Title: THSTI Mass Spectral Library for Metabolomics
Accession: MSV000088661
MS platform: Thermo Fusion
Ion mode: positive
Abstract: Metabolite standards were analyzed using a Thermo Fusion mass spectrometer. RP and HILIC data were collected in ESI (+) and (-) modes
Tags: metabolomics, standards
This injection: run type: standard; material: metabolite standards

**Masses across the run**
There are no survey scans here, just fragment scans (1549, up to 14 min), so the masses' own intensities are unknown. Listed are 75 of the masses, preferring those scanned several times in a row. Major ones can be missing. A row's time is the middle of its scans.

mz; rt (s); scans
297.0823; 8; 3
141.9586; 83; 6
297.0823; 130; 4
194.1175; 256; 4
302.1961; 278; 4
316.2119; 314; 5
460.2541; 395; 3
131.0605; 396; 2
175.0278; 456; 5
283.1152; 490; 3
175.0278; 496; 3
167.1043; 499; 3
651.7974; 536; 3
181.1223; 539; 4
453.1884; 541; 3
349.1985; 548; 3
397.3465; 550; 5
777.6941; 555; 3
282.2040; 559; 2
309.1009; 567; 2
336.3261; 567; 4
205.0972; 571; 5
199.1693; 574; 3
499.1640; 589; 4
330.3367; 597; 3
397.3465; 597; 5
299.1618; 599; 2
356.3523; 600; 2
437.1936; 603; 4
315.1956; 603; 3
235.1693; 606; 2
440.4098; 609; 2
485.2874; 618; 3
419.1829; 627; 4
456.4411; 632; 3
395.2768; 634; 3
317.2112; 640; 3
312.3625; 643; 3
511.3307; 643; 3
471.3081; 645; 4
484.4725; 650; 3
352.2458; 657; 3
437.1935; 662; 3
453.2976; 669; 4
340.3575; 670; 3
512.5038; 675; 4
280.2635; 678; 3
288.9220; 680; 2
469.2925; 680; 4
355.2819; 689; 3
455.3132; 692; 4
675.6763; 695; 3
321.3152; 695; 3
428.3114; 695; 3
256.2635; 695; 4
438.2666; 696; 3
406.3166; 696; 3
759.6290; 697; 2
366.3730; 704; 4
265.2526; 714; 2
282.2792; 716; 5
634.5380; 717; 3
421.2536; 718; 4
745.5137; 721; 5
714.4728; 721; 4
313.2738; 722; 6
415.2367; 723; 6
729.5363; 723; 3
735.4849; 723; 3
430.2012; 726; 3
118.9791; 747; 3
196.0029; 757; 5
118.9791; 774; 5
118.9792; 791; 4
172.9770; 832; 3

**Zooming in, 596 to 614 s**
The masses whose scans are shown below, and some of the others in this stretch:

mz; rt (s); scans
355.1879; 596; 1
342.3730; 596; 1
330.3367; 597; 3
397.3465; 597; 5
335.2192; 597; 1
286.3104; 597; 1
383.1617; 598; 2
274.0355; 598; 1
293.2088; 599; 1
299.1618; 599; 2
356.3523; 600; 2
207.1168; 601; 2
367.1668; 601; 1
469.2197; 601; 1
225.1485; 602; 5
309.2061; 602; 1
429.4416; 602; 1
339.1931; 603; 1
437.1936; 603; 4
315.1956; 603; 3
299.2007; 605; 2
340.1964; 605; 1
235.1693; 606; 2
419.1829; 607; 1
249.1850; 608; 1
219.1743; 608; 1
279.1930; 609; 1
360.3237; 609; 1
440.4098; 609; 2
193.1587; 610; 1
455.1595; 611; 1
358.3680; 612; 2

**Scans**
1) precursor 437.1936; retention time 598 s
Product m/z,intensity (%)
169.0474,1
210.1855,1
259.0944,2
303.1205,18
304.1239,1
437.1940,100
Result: Likely formula C24H30O6 ([M+Na]+, ion C24H30NaO6+). Confidence 0.98.
Annotated peaks:
  437.1940 precursor
  303.1205 C15H20NaO5+
  259.0944 C13H16NaO4+
  169.0474 C6H10NaO4+
Structure candidates for C24H30O6 [M+Na]+, most likely first:
  Dimethyldibenzylidene sorbitol, Cc1ccc(C2OC3COC(c4ccc(C)c(C)c4)OC3C(C(O)CO)O2)cc1C 0.23
  CCc1ccc(C2OC3COC(c4ccc(CC)cc4)OC3C(C(O)CO)O2)cc1 0.05
  Cc1ccc(C2OC3COC(c4ccc(C)cc4C)OC3C(C(O)CO)O2)c(C)c1 0.05
  Cc1ccc(C2OCC(C3OC(c4ccc(C)c(C)c4)OC3C(O)CO)O2)cc1C 0.04
  other 0.63

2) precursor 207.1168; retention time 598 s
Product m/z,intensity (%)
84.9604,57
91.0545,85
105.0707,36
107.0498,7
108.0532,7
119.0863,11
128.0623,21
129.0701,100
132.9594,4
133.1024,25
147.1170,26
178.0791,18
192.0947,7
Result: The ion is C16H15+. Confidence 1.00.
Annotated peaks:
  178.0791 C14H10+•
  129.0701 C10H9+ (loss of C6H6)
  128.0623 C10H8+•
  119.0863 C9H11+ (loss of C7H4)
  105.0707 C8H9+
  91.0545 C7H7+

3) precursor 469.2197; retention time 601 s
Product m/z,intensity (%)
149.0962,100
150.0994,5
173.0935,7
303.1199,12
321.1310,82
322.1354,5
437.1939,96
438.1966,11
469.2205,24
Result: Losses from the precursor: CH4O to 437.1939. Low-mass fragments fit 149.0962 C10H13O+. No formula scored well. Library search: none.

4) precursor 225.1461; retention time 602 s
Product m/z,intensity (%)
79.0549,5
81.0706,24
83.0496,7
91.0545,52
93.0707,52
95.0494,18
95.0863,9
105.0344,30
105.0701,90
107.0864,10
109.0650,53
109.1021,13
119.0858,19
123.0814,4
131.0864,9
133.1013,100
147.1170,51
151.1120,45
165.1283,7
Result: Low-mass fragments fit 151.1120 C10H15O+. Formula candidates: C11H22NaO3+ 0.09. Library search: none.

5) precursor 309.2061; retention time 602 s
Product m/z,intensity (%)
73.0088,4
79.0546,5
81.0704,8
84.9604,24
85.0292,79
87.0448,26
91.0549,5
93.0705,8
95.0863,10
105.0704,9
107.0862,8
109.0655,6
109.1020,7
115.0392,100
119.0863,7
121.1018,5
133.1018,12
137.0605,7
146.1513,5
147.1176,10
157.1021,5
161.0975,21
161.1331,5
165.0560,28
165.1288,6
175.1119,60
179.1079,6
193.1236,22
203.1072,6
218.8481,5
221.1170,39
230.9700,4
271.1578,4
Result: Likely formula C18H28O4 ([M+H]+, ion C18H29O4+). Confidence 0.80.
Annotated peaks:
  221.1170 C13H17O3+ (loss of C5H12O)
  193.1236 C12H17O2+
  179.1079 C11H15O2+
  175.1119 C12H15O+
  165.1288 C11H17O+
  165.0560 C9H9O3+
  161.1331 C12H17+
  157.1021 C12H13+
  147.1176 C11H15+
  137.0605 C8H9O2+
  133.1018 C10H13+
  121.1018 C9H13+
  119.0863 C9H11+
  115.0392 C5H7O3+
  109.1020 C8H13+
  109.0655 C7H9O+
  107.0862 C8H11+
  105.0704 C8H9+
  95.0863 C7H11+
  93.0705 C7H9+
  91.0549 C7H7+
  87.0448 C4H7O2+
  85.0292 C4H5O2+
  81.0704 C6H9+
  79.0546 C6H7+

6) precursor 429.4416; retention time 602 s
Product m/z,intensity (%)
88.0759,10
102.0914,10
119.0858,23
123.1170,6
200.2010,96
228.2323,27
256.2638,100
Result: Formula candidates: C26H57N2O2+ 0.87. If right, neutral C26H56N2O2, [M+H]+. If C26H57N2O2+: assigned ions: 256.2638 C16H34NO+, 228.2323 C14H30NO+, 200.2010 C12H26NO+, 123.1170 C9H15+, 119.0858 C9H11+, 102.0914 C5H12NO+, 88.0759 C4H10NO+. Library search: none.

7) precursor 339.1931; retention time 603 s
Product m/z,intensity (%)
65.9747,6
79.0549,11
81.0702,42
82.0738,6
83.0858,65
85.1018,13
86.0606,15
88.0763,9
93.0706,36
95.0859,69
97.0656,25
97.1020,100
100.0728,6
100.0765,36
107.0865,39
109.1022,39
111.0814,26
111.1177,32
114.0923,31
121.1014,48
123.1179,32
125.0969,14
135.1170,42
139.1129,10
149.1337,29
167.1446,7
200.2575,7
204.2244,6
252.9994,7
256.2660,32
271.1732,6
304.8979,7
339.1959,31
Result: Ion formula probably C20H28NaO3+. This spectrum alone may not be enough to confirm it. Confidence 0.75.
Annotated peaks:
  339.1959 precursor
  149.1337 C11H17+
  139.1129 C9H15O+
  135.1170 C10H15+
  125.0969 C8H13O+
  123.1179 C9H15+
  121.1014 C9H13+
  111.1177 C8H15+
  111.0814 C7H11O+
  109.1022 C8H13+
  107.0865 C8H11+
  97.1020 C7H13+
  97.0656 C6H9O+
  95.0859 C7H11+
  93.0706 C7H9+
  85.1018 C6H13+
  83.0858 C6H11+
  81.0702 C6H9+
  79.0549 C6H7+

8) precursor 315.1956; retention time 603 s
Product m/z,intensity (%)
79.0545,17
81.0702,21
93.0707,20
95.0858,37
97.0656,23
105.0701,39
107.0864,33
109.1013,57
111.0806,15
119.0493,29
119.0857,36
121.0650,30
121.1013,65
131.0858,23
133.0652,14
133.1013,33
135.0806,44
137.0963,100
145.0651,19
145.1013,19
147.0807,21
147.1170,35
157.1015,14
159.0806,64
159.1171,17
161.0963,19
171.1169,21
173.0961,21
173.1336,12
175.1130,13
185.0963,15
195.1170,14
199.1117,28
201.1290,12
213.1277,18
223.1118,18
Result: Level 3: C20H26O3 | [M+H]+ | 4-Oxoretinoic acid or isomer | CC1(C)CCC(=O)C(C)=C1C=CC(C)=CC=CC(C)=CC(=O)O.
Annotated peaks:
  213.1277 C15H17O+
  199.1117 C14H15O+
  195.1170 C15H15+
  185.0963 C13H13O+
  173.0961 C12H13O+
  171.1169 C13H15+
  161.0963 C11H13O+
  159.0806 C11H11O+
  147.1170 C11H15+
  147.0807 C10H11O+
  145.0651 C10H9O+
  137.0963 C9H13O+
  135.0806 C9H11O+
  133.1013 C10H13+
  133.0652 C9H9O+
  121.1013 C9H13+
  121.0650 C8H9O+
  119.0493 C8H7O+
  111.0806 C7H11O+
  109.1013 C8H13+
  105.0701 C8H9+
  97.0656 C6H9O+
  95.0858 C7H11+
  81.0702 C6H9+
  79.0545 C6H7+

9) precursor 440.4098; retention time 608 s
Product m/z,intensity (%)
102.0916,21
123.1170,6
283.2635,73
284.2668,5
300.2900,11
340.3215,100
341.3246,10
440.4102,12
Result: Likely formula C27H53NO3 ([M+H]+, ion C27H54NO3+). Confidence 0.96.
Annotated peaks:
  440.4102 precursor
  340.3215 C21H42NO2+
  300.2900 C18H38NO2+
  283.2635 C18H35O2+
  123.1170 C9H15+
  102.0916 C5H12NO+
Structure candidates for C27H53NO3 [M+H]+, most likely first:
  CCCCCCCCCCCCCCCC(=O)OCCN1C(C)(C)CC(O)CC1(C)C (in silico) 0.20
  other 0.80

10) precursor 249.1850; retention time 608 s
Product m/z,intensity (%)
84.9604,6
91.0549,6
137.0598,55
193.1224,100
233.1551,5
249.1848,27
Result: [M+H]+ of C16H24O2, probably 3',5'-Bis(tert-butyl)-4'-hydroxyacetophenone, CC(=O)c1cc(C(C)(C)C)c(O)c(C(C)(C)C)c1. Confidence 0.84.
Annotated peaks:
  249.1848 precursor
  233.1551 C15H21O2+ (loss of CH4)
  193.1224 C12H17O2+ (loss of C4H8)
  137.0598 C8H9O2+
  91.0549 C7H7+
Structure candidates for C16H24O2 [M+H]+, most likely first:
  3',5'-Bis(tert-butyl)-4'-hydroxyacetophenone, CC(=O)c1cc(C(C)(C)C)c(O)c(C(C)(C)C)c1 0.84
  1-(3,5-dibutyl-4-hydroxyphenyl)ethanone, CCCCc1cc(C(C)=O)cc(CCCC)c1O 0.04
  other 0.12

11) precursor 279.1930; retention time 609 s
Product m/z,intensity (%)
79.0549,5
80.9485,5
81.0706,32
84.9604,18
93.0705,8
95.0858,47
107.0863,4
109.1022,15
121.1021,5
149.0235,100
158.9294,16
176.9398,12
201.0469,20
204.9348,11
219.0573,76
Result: Low-mass fragments fit 95.0858 C7H11+. No formula scored well. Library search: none.

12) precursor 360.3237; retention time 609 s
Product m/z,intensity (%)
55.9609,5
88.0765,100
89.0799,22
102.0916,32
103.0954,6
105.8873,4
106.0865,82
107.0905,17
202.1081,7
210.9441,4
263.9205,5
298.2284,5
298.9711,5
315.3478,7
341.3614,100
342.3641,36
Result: The ion is C22H43NNaO+. Another ion of the same compound would help confirm this.

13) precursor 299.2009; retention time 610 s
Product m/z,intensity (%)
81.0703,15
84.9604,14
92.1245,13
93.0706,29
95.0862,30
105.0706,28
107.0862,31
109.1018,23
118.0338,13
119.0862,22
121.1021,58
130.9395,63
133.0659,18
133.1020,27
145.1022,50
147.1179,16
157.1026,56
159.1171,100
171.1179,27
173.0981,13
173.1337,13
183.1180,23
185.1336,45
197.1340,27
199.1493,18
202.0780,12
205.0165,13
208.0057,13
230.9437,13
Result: The ion is C20H27O2+. Confidence 0.98.
Annotated peaks:
  199.1493 C15H19+
  185.1336 C14H17+
  183.1180 C14H15+
  173.1337 C13H17+
  171.1179 C13H15+
  159.1171 C12H15+
  147.1179 C11H15+
  145.1022 C11H13+
  133.1020 C10H13+
  133.0659 C9H9O+
  121.1021 C9H13+
  119.0862 C9H11+
  109.1018 C8H13+
  107.0862 C8H11+
  105.0706 C8H9+
  95.0862 C7H11+
  93.0706 C7H9+
  81.0703 C6H9+

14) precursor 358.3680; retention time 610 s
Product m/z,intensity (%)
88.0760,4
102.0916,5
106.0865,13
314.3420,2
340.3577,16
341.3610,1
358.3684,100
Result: The ion is C22H48NO2+. Confidence 1.00.
Annotated peaks:
  358.3684 precursor
  340.3577 C22H46NO+ (loss of H2O)
  314.3420 C20H44NO+ (loss of C2H4O)

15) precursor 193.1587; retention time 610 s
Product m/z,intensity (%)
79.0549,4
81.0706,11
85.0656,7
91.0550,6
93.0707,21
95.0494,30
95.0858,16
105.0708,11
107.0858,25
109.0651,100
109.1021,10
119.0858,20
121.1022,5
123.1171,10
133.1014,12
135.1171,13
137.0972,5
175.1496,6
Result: The ion is C13H21O+. Confidence 1.00.
Annotated peaks:
  137.0972 C9H13O+ (loss of C4H8)
  135.1171 C10H15+ (loss of C3H6O)
  133.1014 C10H13+ (loss of C3H8O)
  123.1171 C9H15+ (loss of C4H6O)
  121.1022 C9H13+ (loss of C4H8O)
  119.0858 C9H11+ (loss of C4H10O)
  109.1021 C8H13+ (loss of C5H8O)
  109.0651 C7H9O+ (loss of C6H12)
  107.0858 C8H11+ (loss of C5H10O)
  105.0708 C8H9+ (loss of C5H12O)
  95.0858 C7H11+ (loss of C6H10O)
  95.0494 C6H7O+ (loss of C7H14)
  93.0707 C7H9+
  91.0550 C7H7+
  85.0656 C5H9O+
  81.0706 C6H9+
  79.0549 C6H7+
Structure candidates for C13H20O [M+H]+, most likely first:
  Ionone, CC(=O)C=CC1C(C)=CCCC1(C)C 0.39
  pseudoionone, CC(=O)C=CC=C(C)CCC=C(C)C 0.10
  7-methyl-4-propan-2-yl-1,3,3a,4,5,7a-hexahydroinden-2-one, CC1=CCC(C(C)C)C2CC(=O)CC12 0.04
  other 0.47

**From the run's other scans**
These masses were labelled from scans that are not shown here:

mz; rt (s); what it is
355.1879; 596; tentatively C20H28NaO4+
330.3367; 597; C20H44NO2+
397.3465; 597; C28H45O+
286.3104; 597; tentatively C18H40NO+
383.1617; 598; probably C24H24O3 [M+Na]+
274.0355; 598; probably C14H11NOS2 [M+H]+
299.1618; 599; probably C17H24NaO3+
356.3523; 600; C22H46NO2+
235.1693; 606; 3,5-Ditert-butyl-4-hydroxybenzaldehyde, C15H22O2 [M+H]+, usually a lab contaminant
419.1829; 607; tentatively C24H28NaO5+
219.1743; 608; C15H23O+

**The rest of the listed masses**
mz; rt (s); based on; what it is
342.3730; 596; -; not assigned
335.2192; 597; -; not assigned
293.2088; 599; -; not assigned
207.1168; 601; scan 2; C16H15+
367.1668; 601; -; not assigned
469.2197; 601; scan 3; not assigned
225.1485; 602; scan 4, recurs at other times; not assigned (perhaps background, or a peak's tail)
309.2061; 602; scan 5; probably C18H28O4 [M+H]+
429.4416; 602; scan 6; not assigned
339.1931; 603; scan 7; tentatively C20H28NaO3+
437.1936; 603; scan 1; probably C24H30O6 [M+Na]+
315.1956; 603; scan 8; tentatively 4-Oxoretinoic acid or an isomer, C20H26O3 [M+H]+
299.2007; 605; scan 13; C20H27O2+
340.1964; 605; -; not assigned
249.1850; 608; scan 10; likely 3',5'-Bis(tert-butyl)-4'-hydroxyacetophenone, C16H24O2 [M+H]+, usually a lab contaminant
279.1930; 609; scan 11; not assigned
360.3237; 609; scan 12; probably C22H43NNaO+
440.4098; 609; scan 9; probably C27H53NO3 [M+H]+
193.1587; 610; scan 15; C13H21O+
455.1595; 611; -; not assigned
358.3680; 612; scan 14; C22H48NO2+